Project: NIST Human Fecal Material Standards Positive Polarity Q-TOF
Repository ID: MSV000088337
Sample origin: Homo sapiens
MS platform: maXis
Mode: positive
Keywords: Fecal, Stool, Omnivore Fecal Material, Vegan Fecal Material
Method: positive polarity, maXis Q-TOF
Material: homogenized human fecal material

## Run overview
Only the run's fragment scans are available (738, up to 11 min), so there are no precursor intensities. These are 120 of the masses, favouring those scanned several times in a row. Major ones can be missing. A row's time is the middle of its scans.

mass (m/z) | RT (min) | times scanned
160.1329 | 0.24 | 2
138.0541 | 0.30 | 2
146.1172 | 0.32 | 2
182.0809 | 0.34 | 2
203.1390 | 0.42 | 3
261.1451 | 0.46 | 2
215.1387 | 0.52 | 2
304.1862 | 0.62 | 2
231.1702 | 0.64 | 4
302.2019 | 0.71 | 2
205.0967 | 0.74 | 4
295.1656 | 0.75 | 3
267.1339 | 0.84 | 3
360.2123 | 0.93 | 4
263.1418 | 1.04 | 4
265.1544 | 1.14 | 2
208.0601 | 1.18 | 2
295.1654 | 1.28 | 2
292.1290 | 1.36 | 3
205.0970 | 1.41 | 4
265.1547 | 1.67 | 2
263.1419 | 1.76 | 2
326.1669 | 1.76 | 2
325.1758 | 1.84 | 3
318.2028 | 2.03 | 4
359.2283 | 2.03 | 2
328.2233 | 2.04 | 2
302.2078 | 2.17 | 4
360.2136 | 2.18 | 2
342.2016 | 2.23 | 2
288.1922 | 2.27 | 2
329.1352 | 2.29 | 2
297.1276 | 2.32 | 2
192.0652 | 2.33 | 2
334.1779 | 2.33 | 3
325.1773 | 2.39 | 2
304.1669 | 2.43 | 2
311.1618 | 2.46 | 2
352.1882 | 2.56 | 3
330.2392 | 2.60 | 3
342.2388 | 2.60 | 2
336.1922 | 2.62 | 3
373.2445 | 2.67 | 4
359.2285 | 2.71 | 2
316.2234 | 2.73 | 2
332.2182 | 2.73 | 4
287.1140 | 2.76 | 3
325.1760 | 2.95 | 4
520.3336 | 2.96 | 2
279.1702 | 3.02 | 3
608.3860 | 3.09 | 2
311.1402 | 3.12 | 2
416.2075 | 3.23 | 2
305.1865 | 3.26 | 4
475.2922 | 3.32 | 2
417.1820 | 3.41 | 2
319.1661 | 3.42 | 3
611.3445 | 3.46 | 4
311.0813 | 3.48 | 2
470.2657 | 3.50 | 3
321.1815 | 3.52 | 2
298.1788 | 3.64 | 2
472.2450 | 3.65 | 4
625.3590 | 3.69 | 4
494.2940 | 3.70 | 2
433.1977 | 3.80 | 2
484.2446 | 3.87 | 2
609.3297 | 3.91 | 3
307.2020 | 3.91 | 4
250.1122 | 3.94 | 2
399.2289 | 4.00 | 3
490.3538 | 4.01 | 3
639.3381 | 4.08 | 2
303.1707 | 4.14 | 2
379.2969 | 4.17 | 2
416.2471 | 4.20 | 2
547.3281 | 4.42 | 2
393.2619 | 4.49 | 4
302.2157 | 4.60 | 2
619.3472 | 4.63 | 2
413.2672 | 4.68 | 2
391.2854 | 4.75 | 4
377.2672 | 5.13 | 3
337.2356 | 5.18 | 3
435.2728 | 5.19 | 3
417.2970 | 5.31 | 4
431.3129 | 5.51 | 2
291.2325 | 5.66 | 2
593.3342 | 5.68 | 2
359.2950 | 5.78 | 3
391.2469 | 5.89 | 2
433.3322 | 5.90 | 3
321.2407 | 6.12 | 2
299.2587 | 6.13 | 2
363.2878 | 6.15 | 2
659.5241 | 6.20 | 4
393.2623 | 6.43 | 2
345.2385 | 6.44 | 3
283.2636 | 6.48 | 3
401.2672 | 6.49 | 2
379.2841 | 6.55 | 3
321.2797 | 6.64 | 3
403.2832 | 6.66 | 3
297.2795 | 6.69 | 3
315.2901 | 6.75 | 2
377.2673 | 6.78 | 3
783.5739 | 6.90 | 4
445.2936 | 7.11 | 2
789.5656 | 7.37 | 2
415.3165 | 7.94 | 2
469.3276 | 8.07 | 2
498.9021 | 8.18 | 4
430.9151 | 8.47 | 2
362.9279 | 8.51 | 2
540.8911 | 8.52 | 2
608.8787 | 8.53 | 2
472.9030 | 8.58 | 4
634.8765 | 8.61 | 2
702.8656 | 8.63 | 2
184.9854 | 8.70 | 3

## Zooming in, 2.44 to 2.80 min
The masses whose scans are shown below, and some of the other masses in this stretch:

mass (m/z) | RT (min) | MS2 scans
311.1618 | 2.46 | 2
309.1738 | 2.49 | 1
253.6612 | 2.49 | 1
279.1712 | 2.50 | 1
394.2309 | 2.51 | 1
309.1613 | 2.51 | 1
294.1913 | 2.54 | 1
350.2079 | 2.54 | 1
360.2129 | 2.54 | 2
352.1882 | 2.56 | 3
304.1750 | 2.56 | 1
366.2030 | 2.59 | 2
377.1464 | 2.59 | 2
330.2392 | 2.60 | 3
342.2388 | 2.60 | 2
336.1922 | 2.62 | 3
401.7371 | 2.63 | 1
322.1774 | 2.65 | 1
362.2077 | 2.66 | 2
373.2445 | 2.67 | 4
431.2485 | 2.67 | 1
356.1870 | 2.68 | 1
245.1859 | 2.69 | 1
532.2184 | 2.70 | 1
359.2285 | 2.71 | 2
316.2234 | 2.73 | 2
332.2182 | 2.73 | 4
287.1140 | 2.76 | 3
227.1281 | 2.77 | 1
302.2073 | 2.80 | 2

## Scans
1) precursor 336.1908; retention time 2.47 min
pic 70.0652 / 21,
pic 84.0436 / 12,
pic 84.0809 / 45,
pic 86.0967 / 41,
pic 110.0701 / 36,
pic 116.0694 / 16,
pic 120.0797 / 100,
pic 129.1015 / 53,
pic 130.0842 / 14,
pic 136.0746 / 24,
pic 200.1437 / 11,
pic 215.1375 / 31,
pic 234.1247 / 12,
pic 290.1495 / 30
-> Ion C17H26N3O4+, likely [M+H]+ of C17H25N3O4; structure open. (p = 0.94).
Peaks:
- 70.0652 C4H8N+
- 84.0436 C4H6NO+
- 84.0809 C5H10N+
- 86.0967 C5H12N+
- 110.0701 C5H8N3+
- 116.0694 C5H10NO2+
- 129.1015 C6H13N2O+
- 136.0746 C8H10NO+
- 200.1437 C14H18N+
- 215.1375 C10H19N2O3+
- 234.1247 C14H18O3+•
- 290.1495 C15H20N3O3+

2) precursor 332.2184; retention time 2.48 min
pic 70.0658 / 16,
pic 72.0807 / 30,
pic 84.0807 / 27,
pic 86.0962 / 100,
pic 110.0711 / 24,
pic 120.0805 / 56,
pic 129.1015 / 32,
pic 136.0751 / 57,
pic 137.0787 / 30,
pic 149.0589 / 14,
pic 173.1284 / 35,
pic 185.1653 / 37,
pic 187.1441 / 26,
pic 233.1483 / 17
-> Ion C15H30N3O5+, likely [M+H]+ of C15H29N3O5; structure open. (p = 0.97).
Peaks:
- 70.0658 C4H8N+
- 72.0807 C4H10N+
- 84.0807 C5H10N+
- 86.0962 C5H12N+
- 110.0711 C5H8N3+
- 129.1015 C6H13N2O+
- 136.0751 C8H10NO+
- 149.0589 C9H9O2+
- 173.1284 C8H17N2O2+
- 185.1653 C10H21N2O+
- 187.1441 C9H19N2O2+
- 233.1483 C10H21N2O4+

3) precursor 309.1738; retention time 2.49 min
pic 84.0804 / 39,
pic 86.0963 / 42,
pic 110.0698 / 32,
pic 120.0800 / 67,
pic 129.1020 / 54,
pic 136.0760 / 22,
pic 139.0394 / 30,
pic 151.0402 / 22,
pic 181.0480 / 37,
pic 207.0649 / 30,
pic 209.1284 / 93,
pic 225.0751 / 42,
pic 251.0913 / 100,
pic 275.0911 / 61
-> Small ions: 136.0760 C8H10NO+, 86.0963 C5H12N+, 84.0804 C5H10N+. Possible markers: 136.0760 (tyrosine immonium), 86.0963 (leucine or isoleucine immonium), 84.0804 (lysine or pipecolate immonium).

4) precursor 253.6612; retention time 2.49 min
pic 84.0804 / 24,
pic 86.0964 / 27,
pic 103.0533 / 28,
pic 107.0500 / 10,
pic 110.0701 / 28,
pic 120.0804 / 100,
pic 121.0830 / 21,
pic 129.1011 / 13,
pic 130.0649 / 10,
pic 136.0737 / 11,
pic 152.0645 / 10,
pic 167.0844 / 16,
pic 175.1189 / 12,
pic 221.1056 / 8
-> Not annotated.

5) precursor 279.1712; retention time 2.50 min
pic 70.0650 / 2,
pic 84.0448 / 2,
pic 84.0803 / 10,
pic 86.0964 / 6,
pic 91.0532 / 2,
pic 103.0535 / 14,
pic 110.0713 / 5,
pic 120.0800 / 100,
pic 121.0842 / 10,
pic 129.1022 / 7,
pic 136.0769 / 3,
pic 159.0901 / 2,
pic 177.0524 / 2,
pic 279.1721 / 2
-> Tentatively 2-[[(2S)-2-amino-3-phenylpropanoyl]amino]hexanoic acid, CCCCC(NC(=O)C(N)Cc1ccccc1)C(=O)O or a related isomer (C15H22N2O3, [M+H]+). (p = 0.52). Likely class: Carboxylic acids and derivatives.
Peaks:
- 84.0803 C5H10N+
- 86.0964 C5H12N+
- 103.0535 C8H7+
- 129.1022 C6H13N2O+
- 279.1721 C15H23N2O3+ (precursor)

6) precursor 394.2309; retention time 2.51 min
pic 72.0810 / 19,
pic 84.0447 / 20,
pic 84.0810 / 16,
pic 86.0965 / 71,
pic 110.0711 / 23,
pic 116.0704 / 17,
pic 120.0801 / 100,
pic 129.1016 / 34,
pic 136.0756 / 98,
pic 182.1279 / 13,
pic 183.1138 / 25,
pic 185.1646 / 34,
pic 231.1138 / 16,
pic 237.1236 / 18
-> Ion C20H32N3O5+, likely [M+H]+ of C20H31N3O5; structure open. (p = 0.72).
Peaks:
- 72.0810 C4H10N+
- 84.0447 C4H6NO+
- 84.0810 C5H10N+
- 86.0965 C5H12N+
- 110.0711 C5H8N3+
- 116.0704 C5H10NO2+
- 129.1016 C6H13N2O+
- 136.0756 C8H10NO+
- 182.1279 C9H16N3O+
- 185.1646 C10H21N2O+
- 237.1236 C12H17N2O3+

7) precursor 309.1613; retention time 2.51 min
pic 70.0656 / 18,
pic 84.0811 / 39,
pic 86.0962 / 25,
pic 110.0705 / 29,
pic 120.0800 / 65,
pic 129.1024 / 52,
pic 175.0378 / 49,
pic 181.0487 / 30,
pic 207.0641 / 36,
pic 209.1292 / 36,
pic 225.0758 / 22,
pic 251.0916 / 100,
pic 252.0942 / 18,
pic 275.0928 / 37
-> Small ions: 129.1024 C6H13N2O+, 86.0962 C5H12N+, 84.0811 C5H10N+, 70.0656 C4H8N+. Possible markers: 86.0962 (leucine or isoleucine immonium), 84.0811 (lysine or pipecolate immonium), 70.0656 (proline immonium). Formula candidates: C19H21N2O2+, score 0.25.

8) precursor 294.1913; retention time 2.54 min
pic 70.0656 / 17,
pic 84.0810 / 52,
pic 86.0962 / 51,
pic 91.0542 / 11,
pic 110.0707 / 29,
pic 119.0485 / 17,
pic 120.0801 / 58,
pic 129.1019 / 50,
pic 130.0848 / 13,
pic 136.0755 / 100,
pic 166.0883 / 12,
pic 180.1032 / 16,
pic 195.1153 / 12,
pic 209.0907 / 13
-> Small ions: 91.0542 C7H7+, 86.0962 C5H12N+, 84.0810 C5H10N+, 70.0656 C4H8N+. Possible markers: 86.0962 (leucine or isoleucine immonium), 84.0810 (lysine or pipecolate immonium), 70.0656 (proline immonium). Formula candidates: C13H28NO6+, score 0.35.

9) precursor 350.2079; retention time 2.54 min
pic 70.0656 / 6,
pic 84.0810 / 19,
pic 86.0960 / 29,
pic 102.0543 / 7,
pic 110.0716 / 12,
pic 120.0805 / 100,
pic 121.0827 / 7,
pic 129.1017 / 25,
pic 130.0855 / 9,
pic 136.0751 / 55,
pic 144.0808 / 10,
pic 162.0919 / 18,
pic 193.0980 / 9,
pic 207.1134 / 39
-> Ion formula probably C18H28N3O4+. (p = 0.61).
Peaks:
- 70.0656 C4H8N+
- 84.0810 C5H10N+
- 86.0960 C5H12N+
- 102.0543 C4H8NO2+
- 110.0716 C5H8N3+
- 129.1017 C6H13N2O+
- 130.0855 C6H12NO2+
- 136.0751 C8H10NO+
- 144.0808 C10H10N+
- 162.0919 C10H12NO+
- 207.1134 C11H15N2O2+

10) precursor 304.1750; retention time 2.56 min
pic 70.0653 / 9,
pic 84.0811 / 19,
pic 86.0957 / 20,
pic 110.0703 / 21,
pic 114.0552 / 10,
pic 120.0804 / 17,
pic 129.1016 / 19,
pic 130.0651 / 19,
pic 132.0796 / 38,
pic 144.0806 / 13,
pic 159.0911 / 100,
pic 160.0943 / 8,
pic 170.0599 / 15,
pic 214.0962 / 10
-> Ion formula probably C14H26NO6+. The call may need more than this one scan. Some main peaks are unassigned, so the spectrum may be mixed.

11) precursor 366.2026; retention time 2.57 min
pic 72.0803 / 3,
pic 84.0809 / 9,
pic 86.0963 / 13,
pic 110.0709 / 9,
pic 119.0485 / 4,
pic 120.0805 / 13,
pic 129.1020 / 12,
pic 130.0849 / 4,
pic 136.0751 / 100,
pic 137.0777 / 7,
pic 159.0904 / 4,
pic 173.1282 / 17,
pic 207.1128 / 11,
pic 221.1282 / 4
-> Ion C18H28N3O5+, likely [M+H]+ of C18H27N3O5; structure open. (p = 0.97).
Peaks:
- 84.0809 C5H10N+
- 86.0963 C5H12N+
- 110.0709 C5H8N3+
- 129.1020 C6H13N2O+
- 136.0751 C8H10NO+
- 159.0904 C10H11N2+
- 173.1282 C8H17N2O2+
- 207.1128 C11H15N2O2+
Structure candidates for C18H27N3O5 [M+H]+, most likely first:
- 0.05 Ala-Tyr-Leu, CC(C)CC(NC(=O)C(Cc1ccc(O)cc1)NC(=O)C(C)N)C(=O)O
- 0.04 Ala-Tyr-Ile, CCC(C)C(NC(=O)C(Cc1ccc(O)cc1)NC(=O)C(C)N)C(=O)O
- 0.04 Tyr-Ala-Leu, CC(C)CC(NC(=O)C(C)NC(=O)C(N)Cc1ccc(O)cc1)C(=O)O
- 0.87 other

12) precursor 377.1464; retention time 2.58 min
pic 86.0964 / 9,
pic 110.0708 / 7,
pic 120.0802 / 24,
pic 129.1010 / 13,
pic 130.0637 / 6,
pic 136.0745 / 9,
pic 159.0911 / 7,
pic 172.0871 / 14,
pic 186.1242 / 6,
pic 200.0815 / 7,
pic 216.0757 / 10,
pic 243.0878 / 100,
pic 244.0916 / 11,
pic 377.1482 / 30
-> Tentatively Riboflavin, Cc1cc2nc3c(=O)[nH]c(=O)nc-3n(CC(O)C(O)C(O)CO)c2cc1C (C17H20N4O6, [M+H]+). (p = 0.61).
Peaks:
- 86.0964 C5H12N+
- 110.0708 C5H8N3+
- 129.1010 C6H13N2O+
- 130.0637 C9H8N+
- 136.0745 C8H10NO+
- 159.0911 C10H11N2+
- 172.0871 C10H10N3+
- 200.0815 C11H10N3O+
- 216.0757 C11H10N3O2+
- 243.0878 C12H11N4O2+
- 377.1482 C17H21N4O6+ (precursor)
Structure candidates for C17H20N4O6 [M+H]+, most likely first:
- 0.61 Riboflavin, Cc1cc2nc3c(=O)[nH]c(=O)nc-3n(CC(O)C(O)C(O)CO)c2cc1C
- 0.09 Cc1cc2nc3[nH]c(=O)n(CC(O)C(O)C(O)CO)c(=O)c3nc2cc1C
- 0.08 Cc1cc2nc(-c3nnco3)c(=O)n(CC(O)C(O)C(O)CO)c2cc1C
- 0.06 Cc1cccc2c1nc1c(=O)n(C)c(=O)nc-1n2CC(O)C(O)C(O)CO
- 0.16 other

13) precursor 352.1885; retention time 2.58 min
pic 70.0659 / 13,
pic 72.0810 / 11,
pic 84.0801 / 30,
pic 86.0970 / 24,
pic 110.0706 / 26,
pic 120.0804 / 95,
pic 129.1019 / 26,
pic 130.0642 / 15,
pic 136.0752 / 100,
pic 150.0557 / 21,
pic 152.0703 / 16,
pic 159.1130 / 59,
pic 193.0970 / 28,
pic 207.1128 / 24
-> Ion C17H26N3O5+, likely [M+H]+ of C17H25N3O5; structure open. (p = 0.91).
Peaks:
- 70.0659 C4H8N+
- 72.0810 C4H10N+
- 84.0801 C5H10N+
- 86.0970 C5H12N+
- 110.0706 C5H8N3+
- 129.1019 C6H13N2O+
- 130.0642 C9H8N+
- 136.0752 C8H10NO+
- 152.0703 C8H10NO2+
- 159.1130 C7H15N2O2+
- 193.0970 C10H13N2O2+
- 207.1128 C11H15N2O2+

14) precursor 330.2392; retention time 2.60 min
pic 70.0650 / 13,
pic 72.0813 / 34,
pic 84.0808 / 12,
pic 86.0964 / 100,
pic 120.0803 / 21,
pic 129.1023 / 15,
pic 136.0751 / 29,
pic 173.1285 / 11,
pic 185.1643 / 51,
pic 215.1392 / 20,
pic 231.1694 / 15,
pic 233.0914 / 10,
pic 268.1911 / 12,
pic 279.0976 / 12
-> Ion C16H32N3O4+, likely [M+H]+ of C16H31N3O4; structure open. (p = 0.93).
Peaks:
- 70.0650 C4H8N+
- 72.0813 C4H10N+
- 84.0808 C5H10N+
- 86.0964 C5H12N+
- 129.1023 C6H13N2O+
- 136.0751 C8H10NO+
- 173.1285 C8H17N2O2+
- 185.1643 C10H21N2O+
- 215.1392 C10H19N2O3+
- 231.1694 C11H23N2O3+
- 268.1911 C15H26NO3+

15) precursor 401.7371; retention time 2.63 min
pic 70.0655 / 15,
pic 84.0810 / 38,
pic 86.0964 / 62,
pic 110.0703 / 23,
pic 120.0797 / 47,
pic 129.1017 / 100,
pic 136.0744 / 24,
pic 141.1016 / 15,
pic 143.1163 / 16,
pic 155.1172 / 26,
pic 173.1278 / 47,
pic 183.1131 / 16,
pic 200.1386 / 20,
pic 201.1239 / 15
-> Small ions: 110.0703 C5H8N3+, 86.0964 C5H12N+, 84.0810 C5H10N+, 70.0655 C4H8N+. Possible markers: 110.0703 (histidine immonium), 86.0964 (leucine or isoleucine immonium), 84.0810 (lysine or pipecolate immonium).

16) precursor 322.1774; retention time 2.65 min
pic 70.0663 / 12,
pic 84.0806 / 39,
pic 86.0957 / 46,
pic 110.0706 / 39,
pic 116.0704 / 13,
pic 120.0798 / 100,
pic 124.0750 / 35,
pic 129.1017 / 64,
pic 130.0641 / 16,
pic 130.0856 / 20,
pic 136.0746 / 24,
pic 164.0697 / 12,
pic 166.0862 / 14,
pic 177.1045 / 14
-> Ion C16H24N3O4+, likely [M+H]+ of C16H23N3O4; structure open. (p = 0.81).
Peaks:
- 84.0806 C5H10N+
- 86.0957 C5H12N+
- 110.0706 C5H8N3+
- 116.0704 C5H10NO2+
- 124.0750 C7H10NO+
- 129.1017 C6H13N2O+
- 130.0641 C9H8N+
- 130.0856 C6H12NO2+
- 136.0746 C8H10NO+
- 164.0697 C9H10NO2+
- 166.0862 C9H12NO2+

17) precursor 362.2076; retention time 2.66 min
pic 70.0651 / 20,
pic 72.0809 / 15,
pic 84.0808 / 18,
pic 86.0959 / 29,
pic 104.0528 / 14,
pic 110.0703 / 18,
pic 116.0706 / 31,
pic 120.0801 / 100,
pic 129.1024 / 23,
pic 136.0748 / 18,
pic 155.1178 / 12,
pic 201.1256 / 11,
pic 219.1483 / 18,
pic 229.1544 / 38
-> Ion formula probably C19H28N3O4+. The call may need more than this one scan. (p = 0.61).
Peaks:
- 70.0651 C4H8N+
- 72.0809 C4H10N+
- 84.0808 C5H10N+
- 86.0959 C5H12N+
- 110.0703 C5H8N3+
- 116.0706 C5H10NO2+
- 129.1024 C6H13N2O+
- 136.0748 C8H10NO+
- 155.1178 C8H15N2O+
- 219.1483 C13H19N2O+
- 229.1544 C11H21N2O3+
Structure candidates for C19H27N3O4 [M+H]+, most likely first:
- 0.30 Val-Phe-Pro, CC(C)C(N)C(=O)NC(Cc1ccccc1)C(=O)N1CCCC1C(=O)O
- 0.70 other

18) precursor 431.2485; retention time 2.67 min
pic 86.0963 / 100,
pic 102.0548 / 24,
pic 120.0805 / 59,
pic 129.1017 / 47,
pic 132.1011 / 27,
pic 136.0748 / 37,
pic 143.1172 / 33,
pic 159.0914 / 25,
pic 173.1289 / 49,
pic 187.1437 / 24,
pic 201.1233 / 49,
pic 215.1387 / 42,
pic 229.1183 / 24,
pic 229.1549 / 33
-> Ion C19H35N4O7+, likely [M+H]+ of C19H34N4O7; structure open. (p = 0.89).
Peaks:
- 86.0963 C5H12N+
- 102.0548 C4H8NO2+
- 129.1017 C6H13N2O+
- 132.1011 C6H14NO2+
- 136.0748 C8H10NO+
- 143.1172 C7H15N2O+
- 159.0914 C10H11N2+
- 173.1289 C8H17N2O2+
- 187.1437 C9H19N2O2+
- 201.1233 C9H17N2O3+
- 215.1387 C10H19N2O3+
- 229.1183 C10H17N2O4+
- 229.1549 C11H21N2O3+

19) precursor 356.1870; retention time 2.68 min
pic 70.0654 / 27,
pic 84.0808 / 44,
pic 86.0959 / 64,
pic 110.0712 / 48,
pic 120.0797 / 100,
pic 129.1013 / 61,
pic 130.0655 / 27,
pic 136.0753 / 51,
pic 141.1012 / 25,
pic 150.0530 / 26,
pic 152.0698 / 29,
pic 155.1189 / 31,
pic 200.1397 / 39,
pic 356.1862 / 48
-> Ion formula probably C21H26NO4+. (p = 0.55).
Peaks:
- 70.0654 C4H8N+
- 84.0808 C5H10N+
- 86.0959 C5H12N+
- 130.0655 C9H8N+
- 136.0753 C8H10NO+
- 152.0698 C8H10NO2+
- 356.1862 C21H26NO4+ (precursor)

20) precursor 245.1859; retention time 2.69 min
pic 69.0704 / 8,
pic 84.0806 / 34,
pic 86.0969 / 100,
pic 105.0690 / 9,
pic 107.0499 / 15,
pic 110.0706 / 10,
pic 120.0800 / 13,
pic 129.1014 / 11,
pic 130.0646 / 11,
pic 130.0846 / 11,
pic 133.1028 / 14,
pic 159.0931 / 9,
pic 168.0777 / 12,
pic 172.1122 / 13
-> Ion C12H25N2O3+, likely [M+H]+ of C12H24N2O3; structure open. (p = 0.80).
Peaks:
- 69.0704 C5H9+
- 84.0806 C5H10N+
- 86.0969 C5H12N+
- 105.0690 C8H9+
- 129.1014 C6H13N2O+
- 130.0646 C9H8N+

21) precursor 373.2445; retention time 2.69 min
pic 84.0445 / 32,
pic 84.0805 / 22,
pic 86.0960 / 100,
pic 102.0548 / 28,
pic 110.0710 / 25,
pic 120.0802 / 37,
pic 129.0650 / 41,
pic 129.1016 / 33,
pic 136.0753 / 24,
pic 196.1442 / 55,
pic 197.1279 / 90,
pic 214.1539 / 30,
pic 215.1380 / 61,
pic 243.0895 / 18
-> Ion C17H33N4O5+, likely [M+H]+ of C17H32N4O5; structure open. (p = 0.99).
Peaks:
- 84.0445 C4H6NO+
- 84.0805 C5H10N+
- 86.0960 C5H12N+
- 102.0548 C4H8NO2+
- 110.0710 C5H8N3+
- 129.0650 C5H9N2O2+
- 129.1016 C6H13N2O+
- 136.0753 C8H10NO+
- 196.1442 C10H18N3O+
- 197.1279 C10H17N2O2+
- 214.1539 C10H20N3O2+
- 215.1380 C10H19N2O3+

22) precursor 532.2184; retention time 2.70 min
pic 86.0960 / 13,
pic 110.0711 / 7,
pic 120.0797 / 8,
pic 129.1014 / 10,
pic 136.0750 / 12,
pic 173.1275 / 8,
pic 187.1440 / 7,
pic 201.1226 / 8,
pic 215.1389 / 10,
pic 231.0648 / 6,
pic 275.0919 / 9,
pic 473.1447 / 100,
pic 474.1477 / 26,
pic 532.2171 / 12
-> Losses from the precursor: C3H9N to 473.1447. Small ions: 86.0960 C5H12N+.

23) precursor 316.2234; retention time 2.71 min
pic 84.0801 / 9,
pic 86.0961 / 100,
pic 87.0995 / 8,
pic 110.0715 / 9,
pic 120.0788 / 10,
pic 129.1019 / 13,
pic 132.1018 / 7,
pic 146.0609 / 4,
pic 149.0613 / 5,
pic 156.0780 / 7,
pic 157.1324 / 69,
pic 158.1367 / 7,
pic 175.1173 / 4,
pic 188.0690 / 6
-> Tentatively Ala-Leu-Ile, CCC(C)C(NC(=O)C(CC(C)C)NC(=O)C(C)N)C(=O)O or a related isomer (C15H29N3O4, [M+H]+). (p = 0.50).
Peaks:
- 84.0801 C5H10N+
- 86.0961 C5H12N+
- 110.0715 C5H8N3+
- 129.1019 C6H13N2O+
- 132.1018 C6H14NO2+
- 157.1324 C8H17N2O+

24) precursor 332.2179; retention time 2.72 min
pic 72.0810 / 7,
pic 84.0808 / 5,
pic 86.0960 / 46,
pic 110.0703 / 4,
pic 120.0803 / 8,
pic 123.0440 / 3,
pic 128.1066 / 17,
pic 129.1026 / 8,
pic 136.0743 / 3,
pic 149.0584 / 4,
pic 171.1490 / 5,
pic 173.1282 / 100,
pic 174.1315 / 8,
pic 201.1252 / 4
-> Ion C15H30N3O5+, likely [M+H]+ of C15H29N3O5; structure open. (p = 0.95). Likely class: Carboxylic acids and derivatives.
Peaks:
- 72.0810 C4H10N+
- 84.0808 C5H10N+
- 86.0960 C5H12N+
- 128.1066 C7H14NO+
- 129.1026 C6H13N2O+
- 171.1490 C9H19N2O+
- 173.1282 C8H17N2O2+
Structure candidates for C15H29N3O5 [M+H]+, most likely first:
- 0.16 Ser-Ile-Ile, CCC(C)C(NC(=O)C(NC(=O)C(N)CO)C(C)CC)C(=O)O
- 0.10 Ser-Ile-Leu, CCC(C)C(NC(=O)C(N)CO)C(=O)NC(CC(C)C)C(=O)O
- 0.04 Ser-Leu-Leu, CC(C)CC(NC(=O)C(CC(C)C)NC(=O)C(N)CO)C(=O)O
- 0.04 Ser-Leu-Ile, CCC(C)C(NC(=O)C(CC(C)C)NC(=O)C(N)CO)C(=O)O
- 0.66 other

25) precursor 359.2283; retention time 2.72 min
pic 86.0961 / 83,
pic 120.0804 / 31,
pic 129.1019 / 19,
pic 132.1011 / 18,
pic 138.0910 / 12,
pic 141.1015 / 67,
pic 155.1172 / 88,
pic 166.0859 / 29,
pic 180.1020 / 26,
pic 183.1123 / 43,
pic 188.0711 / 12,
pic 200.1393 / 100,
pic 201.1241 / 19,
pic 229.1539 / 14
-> Tentatively Asn-Leu-Ile, CCC(C)C(NC(=O)C(CC(C)C)NC(=O)C(N)CC(N)=O)C(=O)O or a related isomer (C16H30N4O5, [M+H]+). (p = 0.52). Likely class: Polypeptides.
Peaks:
- 86.0961 C5H12N+
- 129.1019 C6H13N2O+
- 132.1011 C6H14NO2+
- 138.0910 C8H12NO+
- 141.1015 C7H13N2O+
- 155.1172 C8H15N2O+
- 166.0859 C9H12NO2+
- 180.1020 C10H14NO2+
- 183.1123 C9H15N2O2+
- 188.0711 C11H10NO2+
- 200.1393 C9H18N3O2+
- 229.1539 C11H21N2O3+

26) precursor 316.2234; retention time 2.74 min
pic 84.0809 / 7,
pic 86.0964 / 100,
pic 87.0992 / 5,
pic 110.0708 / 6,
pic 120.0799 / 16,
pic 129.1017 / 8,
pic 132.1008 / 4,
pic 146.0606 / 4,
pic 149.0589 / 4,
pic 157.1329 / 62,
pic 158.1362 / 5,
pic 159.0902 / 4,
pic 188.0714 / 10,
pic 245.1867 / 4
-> Ion C15H30N3O4+, likely [M+H]+ of C15H29N3O4; structure open. (p = 0.93).
Peaks:
- 84.0809 C5H10N+
- 86.0964 C5H12N+
- 110.0708 C5H8N3+
- 129.1017 C6H13N2O+
- 132.1008 C6H14NO2+
- 157.1329 C8H17N2O+
Structure candidates for C15H29N3O4 [M+H]+, most likely first:
- 0.13 Leu-Ala-Leu, CC(C)CC(N)C(=O)NC(C)C(=O)NC(CC(C)C)C(=O)O
- 0.04 Leu-Ala-Ile, CCC(C)C(NC(=O)C(C)NC(=O)C(N)CC(C)C)C(=O)O
- 0.04 Ile-Ala-Leu, CCC(C)C(N)C(=O)NC(C)C(=O)NC(CC(C)C)C(=O)O
- 0.03 Ile-Ala-Ile, CCC(C)C(N)C(=O)NC(C)C(=O)NC(C(=O)O)C(C)CC
- 0.76 other

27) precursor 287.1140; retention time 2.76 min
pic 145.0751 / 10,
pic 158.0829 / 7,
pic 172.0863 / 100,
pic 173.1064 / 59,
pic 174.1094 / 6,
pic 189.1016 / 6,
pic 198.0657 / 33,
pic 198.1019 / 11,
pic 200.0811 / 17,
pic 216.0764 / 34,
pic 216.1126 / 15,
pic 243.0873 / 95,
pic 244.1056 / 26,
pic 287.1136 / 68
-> [M+H]+ of C14H14N4O3, probably 10-(2-hydroxyethyl)-7,8-dimethylbenzo[g]pteridine-2,4-dione, Cc1cc2nc3c(=O)[nH]c(=O)nc-3n(CCO)c2cc1C. (p = 0.77). Likely class: Pteridines and derivatives.
Peaks:
- 145.0751 C9H9N2+
- 172.0863 C10H10N3+
- 173.1064 C11H13N2+
- 189.1016 C11H13N2O+
- 198.0657 C11H8N3O+
- 198.1019 C12H12N3+
- 200.0811 C11H10N3O+
- 216.0764 C11H10N3O2+
- 216.1126 C12H14N3O+
- 243.0873 C12H11N4O2+
- 244.1056 C13H14N3O2+
- 287.1136 C14H15N4O3+ (precursor)
Structure candidates for C14H14N4O3 [M+H]+, most likely first:
- 0.77 10-(2-hydroxyethyl)-7,8-dimethylbenzo[g]pteridine-2,4-dione, Cc1cc2nc3c(=O)[nH]c(=O)nc-3n(CCO)c2cc1C
- 0.23 other

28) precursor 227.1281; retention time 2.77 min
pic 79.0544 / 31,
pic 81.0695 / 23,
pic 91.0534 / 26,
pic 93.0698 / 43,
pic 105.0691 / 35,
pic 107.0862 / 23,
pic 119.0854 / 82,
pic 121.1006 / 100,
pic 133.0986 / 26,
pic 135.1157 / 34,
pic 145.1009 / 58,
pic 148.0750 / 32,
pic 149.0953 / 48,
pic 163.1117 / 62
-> Ion C12H19O4+, likely [M+H]+ of C12H18O4; structure open. (p = 0.74).
Peaks:
- 79.0544 C6H7+
- 81.0695 C6H9+
- 91.0534 C7H7+
- 93.0698 C7H9+
- 105.0691 C8H9+
- 107.0862 C8H11+
- 119.0854 C9H11+
- 121.1006 C9H13+
- 135.1157 C10H15+
- 145.1009 C11H13+
- 149.0953 C10H13O+
- 163.1117 C11H15O+

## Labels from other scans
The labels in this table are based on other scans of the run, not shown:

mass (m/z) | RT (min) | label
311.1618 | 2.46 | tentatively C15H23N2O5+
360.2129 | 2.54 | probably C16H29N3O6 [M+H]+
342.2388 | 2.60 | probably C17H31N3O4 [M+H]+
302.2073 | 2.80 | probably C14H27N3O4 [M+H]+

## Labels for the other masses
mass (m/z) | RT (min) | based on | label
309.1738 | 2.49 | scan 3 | unlabelled
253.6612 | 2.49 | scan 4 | unlabelled
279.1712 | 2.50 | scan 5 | tentatively 2-[[(2S)-2-amino-3-phenylpropanoyl]amino]hexanoic acid or an isomer, C15H22N2O3 [M+H]+
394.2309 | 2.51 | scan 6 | probably C20H31N3O5 [M+H]+
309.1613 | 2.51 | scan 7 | unlabelled
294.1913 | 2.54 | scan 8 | unlabelled
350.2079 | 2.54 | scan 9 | tentatively C18H28N3O4+
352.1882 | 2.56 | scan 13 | probably C17H25N3O5 [M+H]+
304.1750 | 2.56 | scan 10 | tentatively C14H26NO6+ (the spectrum may be mixed)
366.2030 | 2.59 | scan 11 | probably C18H27N3O5 [M+H]+
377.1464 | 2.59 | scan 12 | tentatively Riboflavin, C17H20N4O6 [M+H]+
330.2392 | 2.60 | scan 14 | probably C16H31N3O4 [M+H]+
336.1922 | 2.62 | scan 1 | probably C17H25N3O4 [M+H]+
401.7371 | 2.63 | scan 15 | unlabelled
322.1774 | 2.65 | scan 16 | probably C16H23N3O4 [M+H]+
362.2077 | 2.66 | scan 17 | tentatively C19H28N3O4+
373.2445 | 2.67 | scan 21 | probably C17H32N4O5 [M+H]+
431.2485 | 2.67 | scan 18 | probably C19H34N4O7 [M+H]+
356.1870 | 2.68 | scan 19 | tentatively C21H26NO4+
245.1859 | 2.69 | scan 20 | probably C12H24N2O3 [M+H]+
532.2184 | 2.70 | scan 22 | unlabelled
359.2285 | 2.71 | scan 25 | tentatively Asn-Leu-Ile or an isomer, C16H30N4O5 [M+H]+
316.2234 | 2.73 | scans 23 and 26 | tentatively Ala-Leu-Ile or an isomer, C15H29N3O4 [M+H]+
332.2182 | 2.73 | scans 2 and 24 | probably C15H29N3O5 [M+H]+
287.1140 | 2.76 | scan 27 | likely 10-(2-hydroxyethyl)-7,8-dimethylbenzo[g]pteridine-2,4-dione, C14H14N4O3 [M+H]+
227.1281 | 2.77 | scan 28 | probably C12H18O4 [M+H]+